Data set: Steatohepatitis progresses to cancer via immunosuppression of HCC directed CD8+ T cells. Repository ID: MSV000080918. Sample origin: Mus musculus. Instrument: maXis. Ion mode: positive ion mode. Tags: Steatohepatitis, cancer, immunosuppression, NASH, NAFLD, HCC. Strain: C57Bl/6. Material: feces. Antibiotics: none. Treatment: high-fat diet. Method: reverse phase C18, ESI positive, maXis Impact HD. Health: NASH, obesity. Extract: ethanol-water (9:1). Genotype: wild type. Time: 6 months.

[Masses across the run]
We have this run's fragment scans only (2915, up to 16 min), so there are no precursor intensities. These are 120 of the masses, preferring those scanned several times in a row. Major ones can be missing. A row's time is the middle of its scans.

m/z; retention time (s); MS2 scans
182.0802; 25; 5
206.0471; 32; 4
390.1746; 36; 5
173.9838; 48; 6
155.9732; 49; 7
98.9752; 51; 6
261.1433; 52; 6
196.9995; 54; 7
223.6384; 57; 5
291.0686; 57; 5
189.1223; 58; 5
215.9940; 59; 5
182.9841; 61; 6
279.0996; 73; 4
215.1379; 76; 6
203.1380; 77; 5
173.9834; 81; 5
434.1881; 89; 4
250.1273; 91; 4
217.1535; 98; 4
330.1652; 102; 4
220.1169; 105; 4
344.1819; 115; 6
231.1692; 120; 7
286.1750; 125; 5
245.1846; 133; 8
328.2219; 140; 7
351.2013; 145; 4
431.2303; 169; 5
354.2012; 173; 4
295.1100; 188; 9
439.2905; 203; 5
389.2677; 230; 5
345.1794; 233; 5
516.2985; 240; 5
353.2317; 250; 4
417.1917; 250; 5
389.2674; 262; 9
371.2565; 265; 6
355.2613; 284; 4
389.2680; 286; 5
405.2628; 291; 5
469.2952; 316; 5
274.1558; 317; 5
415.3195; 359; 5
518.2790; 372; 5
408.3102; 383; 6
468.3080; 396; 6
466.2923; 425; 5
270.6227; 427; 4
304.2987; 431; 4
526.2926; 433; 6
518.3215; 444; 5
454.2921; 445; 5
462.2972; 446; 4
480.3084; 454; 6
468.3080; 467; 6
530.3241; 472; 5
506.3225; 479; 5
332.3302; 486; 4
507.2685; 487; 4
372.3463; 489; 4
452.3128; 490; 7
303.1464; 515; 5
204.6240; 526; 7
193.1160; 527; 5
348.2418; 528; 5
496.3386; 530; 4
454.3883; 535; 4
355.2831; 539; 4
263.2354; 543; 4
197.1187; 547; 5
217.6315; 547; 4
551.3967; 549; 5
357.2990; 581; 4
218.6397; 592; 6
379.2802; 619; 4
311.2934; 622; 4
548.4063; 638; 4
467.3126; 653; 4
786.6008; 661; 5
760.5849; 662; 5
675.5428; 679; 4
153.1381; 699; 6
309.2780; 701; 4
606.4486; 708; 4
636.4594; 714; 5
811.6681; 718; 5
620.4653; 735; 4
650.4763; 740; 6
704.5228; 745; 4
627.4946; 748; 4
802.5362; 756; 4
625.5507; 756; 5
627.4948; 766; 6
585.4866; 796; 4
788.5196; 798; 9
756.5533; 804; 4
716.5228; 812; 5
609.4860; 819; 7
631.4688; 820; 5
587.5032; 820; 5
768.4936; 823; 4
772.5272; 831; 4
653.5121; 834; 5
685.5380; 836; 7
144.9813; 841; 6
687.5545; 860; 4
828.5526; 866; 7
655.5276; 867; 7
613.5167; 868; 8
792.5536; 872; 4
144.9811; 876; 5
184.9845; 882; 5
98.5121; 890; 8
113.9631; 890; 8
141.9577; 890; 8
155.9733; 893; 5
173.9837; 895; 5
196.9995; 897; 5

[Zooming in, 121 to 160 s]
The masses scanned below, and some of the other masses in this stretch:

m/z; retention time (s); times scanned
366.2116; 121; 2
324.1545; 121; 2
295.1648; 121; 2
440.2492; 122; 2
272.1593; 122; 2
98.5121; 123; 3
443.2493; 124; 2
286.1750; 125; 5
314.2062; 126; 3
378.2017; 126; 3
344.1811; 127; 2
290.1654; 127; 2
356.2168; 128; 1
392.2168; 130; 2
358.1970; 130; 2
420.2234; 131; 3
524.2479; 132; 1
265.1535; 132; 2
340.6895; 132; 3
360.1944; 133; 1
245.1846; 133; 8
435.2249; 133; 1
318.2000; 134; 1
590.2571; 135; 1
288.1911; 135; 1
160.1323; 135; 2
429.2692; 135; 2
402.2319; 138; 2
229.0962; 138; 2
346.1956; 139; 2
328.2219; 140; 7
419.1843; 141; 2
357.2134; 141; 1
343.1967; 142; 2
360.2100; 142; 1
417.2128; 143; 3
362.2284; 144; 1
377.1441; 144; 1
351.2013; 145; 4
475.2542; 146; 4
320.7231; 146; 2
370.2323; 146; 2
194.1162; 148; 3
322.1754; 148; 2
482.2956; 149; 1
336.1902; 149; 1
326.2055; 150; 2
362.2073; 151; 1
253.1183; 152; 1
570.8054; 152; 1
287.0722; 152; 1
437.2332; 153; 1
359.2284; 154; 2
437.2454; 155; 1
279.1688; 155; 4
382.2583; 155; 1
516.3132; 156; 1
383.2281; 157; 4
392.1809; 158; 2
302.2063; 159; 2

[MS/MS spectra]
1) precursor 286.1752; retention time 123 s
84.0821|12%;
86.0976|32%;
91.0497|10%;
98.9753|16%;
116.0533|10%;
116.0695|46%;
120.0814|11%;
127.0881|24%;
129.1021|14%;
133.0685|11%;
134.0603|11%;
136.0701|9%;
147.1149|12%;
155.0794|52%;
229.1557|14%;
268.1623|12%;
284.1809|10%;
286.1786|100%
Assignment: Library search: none. Ranked ion formulas (unconfirmed): C13H24N3O4+ 0.82. The first would be C13H23N3O4 as [M+H]+. Assuming C13H24N3O4+: fragment formulas: 268.1623 C13H22N3O3+, 229.1557 C11H21N2O3+, 155.0794 C7H11N2O2+, 147.1149 C11H15+, 136.0701 C3H10N3O3+, 134.0603 C8H8NO+, 129.1021 C6H13N2O+, 120.0814 C8H10N+, 116.0695 C5H10NO2+, 91.0497 C2H7N2O2+, 86.0976 C5H12N+.

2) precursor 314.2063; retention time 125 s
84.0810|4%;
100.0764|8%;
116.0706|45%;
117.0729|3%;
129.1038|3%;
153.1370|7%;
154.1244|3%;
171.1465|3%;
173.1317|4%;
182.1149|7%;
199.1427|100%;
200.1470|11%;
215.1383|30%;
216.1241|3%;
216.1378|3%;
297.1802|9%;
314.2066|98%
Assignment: C15H28N3O4+; most likely C15H27N3O4 as [M+H]+. No structure assigned. (p = 0.95). Likely class: Carboxylic acids and derivatives.
Annotated peaks: 100.0764 C5H10NO+; 116.0706 C5H10NO2+; 153.1370 C9H17N2+; 173.1317 C13H17+; 199.1427 C10H19N2O2+; 215.1383 C10H19N2O3+; 297.1802 C15H25N2O4+; 314.2066 C15H28N3O4+ (precursor)

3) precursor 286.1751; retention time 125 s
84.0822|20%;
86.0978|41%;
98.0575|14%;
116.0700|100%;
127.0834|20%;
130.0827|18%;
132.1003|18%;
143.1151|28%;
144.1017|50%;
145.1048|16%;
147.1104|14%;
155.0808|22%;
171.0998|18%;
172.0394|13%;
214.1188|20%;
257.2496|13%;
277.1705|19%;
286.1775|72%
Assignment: Ion formula probably C13H24N3O4+.

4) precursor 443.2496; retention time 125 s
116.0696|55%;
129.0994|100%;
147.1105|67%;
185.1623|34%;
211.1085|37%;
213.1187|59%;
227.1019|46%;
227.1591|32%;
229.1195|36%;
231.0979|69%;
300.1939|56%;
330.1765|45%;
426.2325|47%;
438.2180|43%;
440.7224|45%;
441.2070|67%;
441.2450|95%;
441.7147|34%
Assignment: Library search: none. No formula scored well. Low-mass fragments fit 116.0696 C5H10NO2+.

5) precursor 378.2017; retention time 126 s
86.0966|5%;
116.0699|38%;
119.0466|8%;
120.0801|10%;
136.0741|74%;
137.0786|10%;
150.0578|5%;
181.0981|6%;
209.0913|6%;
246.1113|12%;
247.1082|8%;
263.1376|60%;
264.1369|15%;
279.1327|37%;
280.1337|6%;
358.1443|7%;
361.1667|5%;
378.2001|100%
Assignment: [M+H]+ of C19H27N3O5; a weak lead is Val-Tyr-Pro, CC(C)C(N)C(=O)NC(Cc1ccc(O)cc1)C(=O)N1CCCC1C(=O)O or something close to it. (p = 0.50). Likely class: Carboxylic acids and derivatives.
Annotated peaks: 86.0966 C5H12N+; 116.0699 C5H10NO2+; 120.0801 C8H10N+; 136.0741 C8H10NO+; 181.0981 C9H13N2O2+; 209.0913 C10H13N2O3+; 246.1113 C14H16NO3+; 247.1082 C13H15N2O3+; 263.1376 C14H19N2O3+; 264.1369 C18H18NO+; 279.1327 C14H19N2O4+; 378.2001 C19H28N3O5+ (precursor)
Chance of each structure for C19H27N3O5 [M+H]+: Val-Tyr-Pro, CC(C)C(N)C(=O)NC(Cc1ccc(O)cc1)C(=O)N1CCCC1C(=O)O, p=13%; Tyr-Val-Pro, CC(C)C(NC(=O)C(N)Cc1ccc(O)cc1)C(=O)N1CCCC1C(=O)O, p=4%; not listed, p=83%

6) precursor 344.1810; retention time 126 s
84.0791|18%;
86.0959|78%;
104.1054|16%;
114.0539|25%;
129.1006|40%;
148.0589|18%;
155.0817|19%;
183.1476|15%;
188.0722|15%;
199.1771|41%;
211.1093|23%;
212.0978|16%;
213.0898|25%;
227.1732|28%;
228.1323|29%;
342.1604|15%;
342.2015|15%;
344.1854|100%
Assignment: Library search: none. No formula scored well. Low-mass fragments fit 104.1054 C5H14NO+, 86.0959 C5H12N+, 84.0791 C5H10N+.

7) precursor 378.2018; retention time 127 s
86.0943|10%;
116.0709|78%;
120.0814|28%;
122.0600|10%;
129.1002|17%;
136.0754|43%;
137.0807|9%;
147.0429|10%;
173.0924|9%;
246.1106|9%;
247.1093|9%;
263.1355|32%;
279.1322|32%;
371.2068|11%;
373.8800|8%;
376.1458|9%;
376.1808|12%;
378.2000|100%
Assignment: C19H28N3O5+; most likely C19H27N3O5 as [M+H]+. No structure assigned. (p = 0.74).
Annotated peaks: 116.0709 C5H10NO2+; 120.0814 C8H10N+; 122.0600 C7H8NO+; 129.1002 C6H13N2O+; 136.0754 C8H10NO+; 147.0429 C9H7O2+; 173.0924 C7H13N2O3+; 246.1106 C14H16NO3+; 279.1322 C14H19N2O4+; 378.2000 C19H28N3O5+ (precursor)
Chance of each structure for C19H27N3O5 [M+H]+: Val-Tyr-Pro, CC(C)C(N)C(=O)NC(Cc1ccc(O)cc1)C(=O)N1CCCC1C(=O)O, p=22%; Tyr-Val-Pro, CC(C)C(NC(=O)C(N)Cc1ccc(O)cc1)C(=O)N1CCCC1C(=O)O, p=20%; not listed, p=58%

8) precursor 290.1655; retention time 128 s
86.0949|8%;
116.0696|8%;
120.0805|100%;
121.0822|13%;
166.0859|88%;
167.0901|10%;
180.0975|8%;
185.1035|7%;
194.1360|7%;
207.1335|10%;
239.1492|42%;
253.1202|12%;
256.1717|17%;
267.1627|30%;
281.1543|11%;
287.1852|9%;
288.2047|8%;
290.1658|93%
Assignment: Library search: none. No formula scored well. Low-mass fragments fit 120.0805 C8H10N+, 86.0949 C5H12N+.

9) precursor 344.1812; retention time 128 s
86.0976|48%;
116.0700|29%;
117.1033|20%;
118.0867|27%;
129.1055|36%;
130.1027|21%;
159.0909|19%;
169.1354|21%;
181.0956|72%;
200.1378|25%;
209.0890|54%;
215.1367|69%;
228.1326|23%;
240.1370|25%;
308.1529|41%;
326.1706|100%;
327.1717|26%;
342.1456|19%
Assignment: Ion formula probably C15H26N3O6+. A better scan would help confirm this. (p = 0.79).
Annotated peaks: 86.0976 C5H12N+; 116.0700 C5H10NO2+; 117.1033 C5H13N2O+; 118.0867 C5H12NO2+; 159.0909 C10H11N2+; 181.0956 C9H13N2O2+; 200.1378 C9H18N3O2+; 215.1367 C10H19N2O3+; 228.1326 C10H18N3O3+; 326.1706 C15H24N3O5+

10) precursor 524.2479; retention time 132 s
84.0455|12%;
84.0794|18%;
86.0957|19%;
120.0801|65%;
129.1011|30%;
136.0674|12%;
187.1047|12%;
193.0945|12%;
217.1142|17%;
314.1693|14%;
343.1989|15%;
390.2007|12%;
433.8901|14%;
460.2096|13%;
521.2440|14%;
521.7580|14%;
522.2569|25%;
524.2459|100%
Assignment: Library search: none. No formula scored well. Low-mass fragments fit 86.0957 C5H12N+, 84.0794 C5H10N+, 84.0455 C4H6NO+.

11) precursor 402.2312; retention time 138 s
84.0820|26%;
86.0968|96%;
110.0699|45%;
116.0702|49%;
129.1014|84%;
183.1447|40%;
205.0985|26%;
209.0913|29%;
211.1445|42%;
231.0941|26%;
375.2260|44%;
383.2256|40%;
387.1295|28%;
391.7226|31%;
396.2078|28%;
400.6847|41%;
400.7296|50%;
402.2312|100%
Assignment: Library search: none. No formula scored well. Low-mass fragments fit 116.0702 C5H10NO2+, 86.0968 C5H12N+, 84.0820 C5H10N+.

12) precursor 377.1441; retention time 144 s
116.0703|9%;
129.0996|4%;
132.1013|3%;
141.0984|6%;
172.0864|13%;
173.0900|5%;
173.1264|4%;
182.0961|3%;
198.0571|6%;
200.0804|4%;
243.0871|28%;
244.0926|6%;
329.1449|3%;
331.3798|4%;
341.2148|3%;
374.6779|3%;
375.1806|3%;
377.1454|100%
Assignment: [M+H]+ of C17H20N4O6; best candidate, uncertain: Riboflavin, Cc1cc2nc3c(=O)[nH]c(=O)nc-3n(CC(O)C(O)C(O)CO)c2cc1C. (p = 0.56). Likely class: Pteridines and derivatives.
Annotated peaks: 116.0703 C5H10NO2+; 132.1013 C6H14NO2+; 172.0864 C10H10N3+; 182.0961 C13H12N+; 200.0804 C11H10N3O+; 377.1454 C17H21N4O6+ (precursor)
Chance of each structure for C17H20N4O6 [M+H]+: Riboflavin, Cc1cc2nc3c(=O)[nH]c(=O)nc-3n(CC(O)C(O)C(O)CO)c2cc1C, p=56%; Cc1ccc2c(nc3c(=O)[nH]c(=O)nc-3n2CC(O)C(O)C(O)CO)c1C, p=11%; not listed, p=33%

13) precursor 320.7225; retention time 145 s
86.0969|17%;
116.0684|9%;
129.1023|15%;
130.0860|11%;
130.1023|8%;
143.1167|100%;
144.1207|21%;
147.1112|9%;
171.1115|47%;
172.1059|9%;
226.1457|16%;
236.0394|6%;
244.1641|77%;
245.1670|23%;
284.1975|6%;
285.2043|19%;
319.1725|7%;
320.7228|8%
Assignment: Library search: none. No formula scored well. Low-mass fragments fit 86.0969 C5H12N+.

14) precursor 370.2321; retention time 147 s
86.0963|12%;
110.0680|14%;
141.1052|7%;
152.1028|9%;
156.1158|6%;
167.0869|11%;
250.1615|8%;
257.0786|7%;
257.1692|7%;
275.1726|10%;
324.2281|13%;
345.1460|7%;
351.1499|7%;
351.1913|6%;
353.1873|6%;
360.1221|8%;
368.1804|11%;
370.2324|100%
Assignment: Ion formula probably C18H32N3O5+. A better scan would help confirm this.

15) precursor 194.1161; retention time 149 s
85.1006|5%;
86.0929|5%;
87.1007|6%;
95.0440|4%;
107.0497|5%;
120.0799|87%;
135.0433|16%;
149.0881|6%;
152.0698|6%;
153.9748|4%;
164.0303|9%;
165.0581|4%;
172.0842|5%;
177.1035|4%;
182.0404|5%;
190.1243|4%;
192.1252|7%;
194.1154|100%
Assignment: C11H16NO2+; most likely C11H15NO2 as [M+H]+. No structure assigned. (p = 0.76).
Annotated peaks: 85.1006 C6H13+; 107.0497 C7H7O+; 120.0799 C8H10N+; 135.0433 C8H7O2+; 152.0698 C8H10NO2+; 194.1154 C11H16NO2+ (precursor)
Chance of each structure for C11H15NO2 [M+H]+: Ethyl L-phenylalanate, CCOC(=O)C(N)Cc1ccccc1, p=16%; not listed, p=84%

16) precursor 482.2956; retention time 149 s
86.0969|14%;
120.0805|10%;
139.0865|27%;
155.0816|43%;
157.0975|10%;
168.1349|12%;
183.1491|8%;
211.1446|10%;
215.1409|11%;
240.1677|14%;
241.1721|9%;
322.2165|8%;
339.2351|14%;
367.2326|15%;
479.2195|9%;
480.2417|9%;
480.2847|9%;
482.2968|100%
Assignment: C23H40N5O6+; most likely C23H39N5O6 as [M+H]+. No structure assigned. (p = 0.91). Likely class: Polypeptides. A better scan would help confirm this.
Annotated peaks: 86.0969 C5H12N+; 120.0805 C8H10N+; 139.0865 C7H11N2O+; 155.0816 C7H11N2O2+; 157.0975 C7H13N2O2+; 183.1491 C10H19N2O+; 211.1446 C11H19N2O2+; 367.2326 C18H31N4O4+; 482.2968 C23H40N5O6+ (precursor)

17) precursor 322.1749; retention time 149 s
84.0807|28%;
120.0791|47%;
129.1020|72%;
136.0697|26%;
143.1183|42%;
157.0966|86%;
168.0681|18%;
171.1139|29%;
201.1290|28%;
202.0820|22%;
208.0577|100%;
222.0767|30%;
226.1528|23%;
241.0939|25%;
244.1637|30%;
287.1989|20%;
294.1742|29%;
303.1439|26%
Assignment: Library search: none. Ranked ion formulas (unconfirmed): C16H24N3O4+ 0.26. Low-mass fragments fit 84.0807 C5H10N+.

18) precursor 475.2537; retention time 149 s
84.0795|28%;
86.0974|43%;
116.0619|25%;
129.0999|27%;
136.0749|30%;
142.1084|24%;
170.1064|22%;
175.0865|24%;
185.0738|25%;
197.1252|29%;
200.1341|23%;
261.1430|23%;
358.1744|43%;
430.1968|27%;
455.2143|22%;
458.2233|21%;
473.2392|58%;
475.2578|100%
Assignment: C24H35N4O6+; most likely C24H34N4O6 as [M+H]+. No structure assigned. (p = 0.93). Likely class: Polypeptides. A better scan would help confirm this.
Annotated peaks: 84.0795 C5H10N+; 86.0974 C5H12N+; 136.0749 C8H10NO+; 175.0865 C10H11N2O+; 197.1252 C5H17N4O4+; 261.1430 C11H21N2O5+; 358.1744 C19H24N3O4+; 430.1968 C22H28N3O6+; 458.2233 C24H32N3O6+; 475.2578 C24H35N4O6+ (precursor)
Chance of each structure for C24H34N4O6 [M+H]+: CC(C)C(N)C(=O)N1CCCC1C(=O)NC(Cc1ccc(O)cc1)C(=O)N1CCCC1C(=O)O (in silico), p=20%; not listed, p=80%

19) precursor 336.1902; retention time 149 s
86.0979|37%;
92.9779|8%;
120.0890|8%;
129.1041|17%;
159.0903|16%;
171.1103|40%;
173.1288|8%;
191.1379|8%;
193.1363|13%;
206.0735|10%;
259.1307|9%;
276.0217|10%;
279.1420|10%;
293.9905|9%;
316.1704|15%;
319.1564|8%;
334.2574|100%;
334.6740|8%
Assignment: Ion formula probably C17H26N3O4+. A better scan would help confirm this. Much of the strong signal is not assigned to this ion.

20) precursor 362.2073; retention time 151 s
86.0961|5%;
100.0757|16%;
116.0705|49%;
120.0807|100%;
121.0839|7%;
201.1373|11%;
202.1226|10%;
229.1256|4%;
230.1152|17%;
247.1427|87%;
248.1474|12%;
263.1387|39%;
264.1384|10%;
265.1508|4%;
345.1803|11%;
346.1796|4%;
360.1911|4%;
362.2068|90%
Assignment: [M+H]+ of C19H27N3O4; a weak lead is Val-Phe-Pro, CC(C)C(N)C(=O)NC(Cc1ccccc1)C(=O)N1CCCC1C(=O)O or something close to it. (p = 0.52). Likely class: Carboxylic acids and derivatives.
Annotated peaks: 86.0961 C5H12N+; 100.0757 C5H10NO+; 116.0705 C5H10NO2+; 120.0807 C8H10N+; 201.1373 C13H17N2+; 202.1226 C13H16NO+; 230.1152 C14H16NO2+; 247.1427 C14H19N2O2+; 263.1387 C14H19N2O3+; 264.1384 C18H18NO+; 345.1803 C19H25N2O4+; 362.2068 C19H28N3O4+ (precursor)

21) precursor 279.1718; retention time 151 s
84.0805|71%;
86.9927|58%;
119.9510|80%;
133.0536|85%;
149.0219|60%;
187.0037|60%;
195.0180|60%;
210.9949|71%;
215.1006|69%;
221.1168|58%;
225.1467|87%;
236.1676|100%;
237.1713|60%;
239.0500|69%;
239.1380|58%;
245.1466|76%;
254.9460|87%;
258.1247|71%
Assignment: Ion formula probably C15H23N2O3+. A better scan would help confirm this.

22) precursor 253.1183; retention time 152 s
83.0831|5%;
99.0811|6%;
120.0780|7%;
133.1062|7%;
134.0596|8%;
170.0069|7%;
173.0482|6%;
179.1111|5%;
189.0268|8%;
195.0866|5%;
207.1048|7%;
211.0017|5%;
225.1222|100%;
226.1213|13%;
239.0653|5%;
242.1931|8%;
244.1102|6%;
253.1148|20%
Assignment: C12H17N2O4+; most likely C12H16N2O4 as [M+H]+. No structure assigned. A better scan would help confirm this. (p = 0.72).
Annotated peaks: 99.0811 C6H11O+; 134.0596 C8H8NO+; 225.1222 C11H17N2O3+; 253.1148 C12H17N2O4+ (precursor)

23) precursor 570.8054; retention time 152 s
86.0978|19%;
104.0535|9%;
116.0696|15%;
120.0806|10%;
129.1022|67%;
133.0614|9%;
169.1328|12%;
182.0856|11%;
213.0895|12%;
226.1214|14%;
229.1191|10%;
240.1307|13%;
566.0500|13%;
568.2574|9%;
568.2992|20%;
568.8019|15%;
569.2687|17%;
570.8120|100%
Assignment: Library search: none. No formula scored well. Low-mass fragments fit 120.0806 C8H10N+, 116.0696 C5H10NO2+.

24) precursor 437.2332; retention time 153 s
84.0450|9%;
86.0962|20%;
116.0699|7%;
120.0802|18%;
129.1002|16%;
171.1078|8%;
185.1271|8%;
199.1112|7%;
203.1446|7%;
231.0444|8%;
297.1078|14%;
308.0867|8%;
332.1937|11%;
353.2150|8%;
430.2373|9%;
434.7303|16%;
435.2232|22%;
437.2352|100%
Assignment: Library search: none. No formula scored well. Low-mass fragments fit 116.0699 C5H10NO2+, 86.0962 C5H12N+, 84.0450 C4H6NO+.

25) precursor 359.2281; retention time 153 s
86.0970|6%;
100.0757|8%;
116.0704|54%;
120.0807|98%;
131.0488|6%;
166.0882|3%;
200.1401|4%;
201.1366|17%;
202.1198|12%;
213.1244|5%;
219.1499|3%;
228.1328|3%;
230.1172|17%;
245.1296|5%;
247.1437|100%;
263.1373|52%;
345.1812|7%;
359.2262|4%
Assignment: Ion formula probably C16H31N4O5+. (p = 0.59).
Annotated peaks: 86.0970 C5H12N+; 100.0757 C5H10NO+; 116.0704 C5H10NO2+; 120.0807 C8H10N+; 131.0488 C9H7O+; 201.1366 C13H17N2+; 213.1244 C10H17N2O3+; 230.1172 C14H16NO2+; 245.1296 C14H17N2O2+; 247.1437 C14H19N2O2+; 263.1373 C14H19N2O3+; 359.2262 C16H31N4O5+ (precursor)

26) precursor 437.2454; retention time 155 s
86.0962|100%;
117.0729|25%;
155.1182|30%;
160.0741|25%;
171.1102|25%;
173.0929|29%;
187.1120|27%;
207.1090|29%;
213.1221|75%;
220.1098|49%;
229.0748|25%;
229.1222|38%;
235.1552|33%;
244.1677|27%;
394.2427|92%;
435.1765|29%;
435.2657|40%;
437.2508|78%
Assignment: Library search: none. Ranked ion formulas (unconfirmed): C23H37N2O4S+ 0.13. Low-mass fragments fit 86.0962 C5H12N+.

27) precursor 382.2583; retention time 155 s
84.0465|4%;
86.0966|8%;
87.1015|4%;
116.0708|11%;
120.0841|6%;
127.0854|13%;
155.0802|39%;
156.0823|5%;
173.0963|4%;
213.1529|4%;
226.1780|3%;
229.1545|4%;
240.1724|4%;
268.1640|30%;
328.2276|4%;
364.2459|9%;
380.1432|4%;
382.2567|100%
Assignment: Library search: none. No formula scored well. Precursor loses H2O to 364.2459, 3 H2O to 328.2276. Low-mass fragments fit 116.0708 C5H10NO2+, 86.0966 C5H12N+.

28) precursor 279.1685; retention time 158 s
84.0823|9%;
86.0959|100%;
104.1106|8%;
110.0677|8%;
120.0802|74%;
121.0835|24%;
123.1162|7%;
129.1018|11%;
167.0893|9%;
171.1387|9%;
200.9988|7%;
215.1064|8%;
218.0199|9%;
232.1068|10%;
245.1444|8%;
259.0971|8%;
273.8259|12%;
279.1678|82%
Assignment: C15H23N2O3+; most likely C15H22N2O3 as [M+H]+. No structure assigned. (p = 0.82). Likely class: Carboxylic acids and derivatives.
Annotated peaks: 86.0959 C5H12N+; 120.0802 C8H10N+; 123.1162 C9H15+; 129.1018 C6H13N2O+; 171.1387 C10H19O2+; 215.1064 C14H15O2+; 279.1678 C15H23N2O3+ (precursor)
Chance of each structure for C15H22N2O3 [M+H]+: H-Leu-Phe-OH, CC(C)CC(N)C(=O)NC(Cc1ccccc1)C(=O)O, p=34%; H-Ile-Phe, CCC(C)C(N)C(=O)NC(Cc1ccccc1)C(=O)O, p=4%; not listed, p=62%

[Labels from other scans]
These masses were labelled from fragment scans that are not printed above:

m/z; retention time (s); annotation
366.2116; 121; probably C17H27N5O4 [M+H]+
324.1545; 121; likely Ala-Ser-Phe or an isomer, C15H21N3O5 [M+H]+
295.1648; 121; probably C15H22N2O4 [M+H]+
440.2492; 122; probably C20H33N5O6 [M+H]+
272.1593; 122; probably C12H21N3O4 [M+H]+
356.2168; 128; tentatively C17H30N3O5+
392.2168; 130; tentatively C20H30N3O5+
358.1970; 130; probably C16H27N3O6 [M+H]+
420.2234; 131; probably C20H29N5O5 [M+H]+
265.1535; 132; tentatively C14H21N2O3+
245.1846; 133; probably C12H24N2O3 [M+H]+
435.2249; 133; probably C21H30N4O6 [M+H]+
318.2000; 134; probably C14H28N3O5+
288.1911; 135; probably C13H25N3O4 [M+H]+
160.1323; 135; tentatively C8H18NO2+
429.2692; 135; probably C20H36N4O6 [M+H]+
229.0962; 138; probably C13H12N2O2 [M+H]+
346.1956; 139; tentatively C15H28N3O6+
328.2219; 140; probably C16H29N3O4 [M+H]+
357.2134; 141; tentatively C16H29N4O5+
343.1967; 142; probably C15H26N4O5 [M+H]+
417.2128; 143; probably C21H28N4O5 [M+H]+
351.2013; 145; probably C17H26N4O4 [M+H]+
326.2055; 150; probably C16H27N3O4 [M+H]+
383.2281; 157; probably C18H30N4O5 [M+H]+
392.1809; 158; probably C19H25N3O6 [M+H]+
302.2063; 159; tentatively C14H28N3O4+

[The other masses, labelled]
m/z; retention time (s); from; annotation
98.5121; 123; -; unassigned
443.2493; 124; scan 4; unassigned
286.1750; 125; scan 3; tentatively C13H24N3O4+
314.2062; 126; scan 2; probably C15H27N3O4 [M+H]+
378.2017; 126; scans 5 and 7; tentatively Val-Tyr-Pro or an isomer, C19H27N3O5 [M+H]+
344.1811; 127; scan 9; tentatively C15H26N3O6+
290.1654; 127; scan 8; unassigned
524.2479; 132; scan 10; unassigned
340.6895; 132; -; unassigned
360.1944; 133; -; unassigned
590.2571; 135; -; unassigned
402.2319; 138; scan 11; unassigned
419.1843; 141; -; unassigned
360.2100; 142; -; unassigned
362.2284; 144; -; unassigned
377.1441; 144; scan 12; tentatively Riboflavin, C17H20N4O6 [M+H]+
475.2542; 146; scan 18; probably C24H34N4O6 [M+H]+
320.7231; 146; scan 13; unassigned
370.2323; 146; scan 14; tentatively C18H32N3O5+
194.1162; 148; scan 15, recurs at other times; probably C11H15NO2 [M+H]+ (perhaps background, or a peak's tail)
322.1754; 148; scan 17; unassigned
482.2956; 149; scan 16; probably C23H39N5O6 [M+H]+
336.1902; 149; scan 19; tentatively C17H26N3O4+ (the spectrum may be mixed)
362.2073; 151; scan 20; tentatively Val-Phe-Pro or an isomer, C19H27N3O4 [M+H]+
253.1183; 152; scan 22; probably C12H16N2O4 [M+H]+
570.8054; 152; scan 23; unassigned
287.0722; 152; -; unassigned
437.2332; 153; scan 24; unassigned
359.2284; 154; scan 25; tentatively C16H31N4O5+
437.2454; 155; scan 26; unassigned
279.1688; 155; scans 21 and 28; probably C15H22N2O3 [M+H]+
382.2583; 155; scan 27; unassigned
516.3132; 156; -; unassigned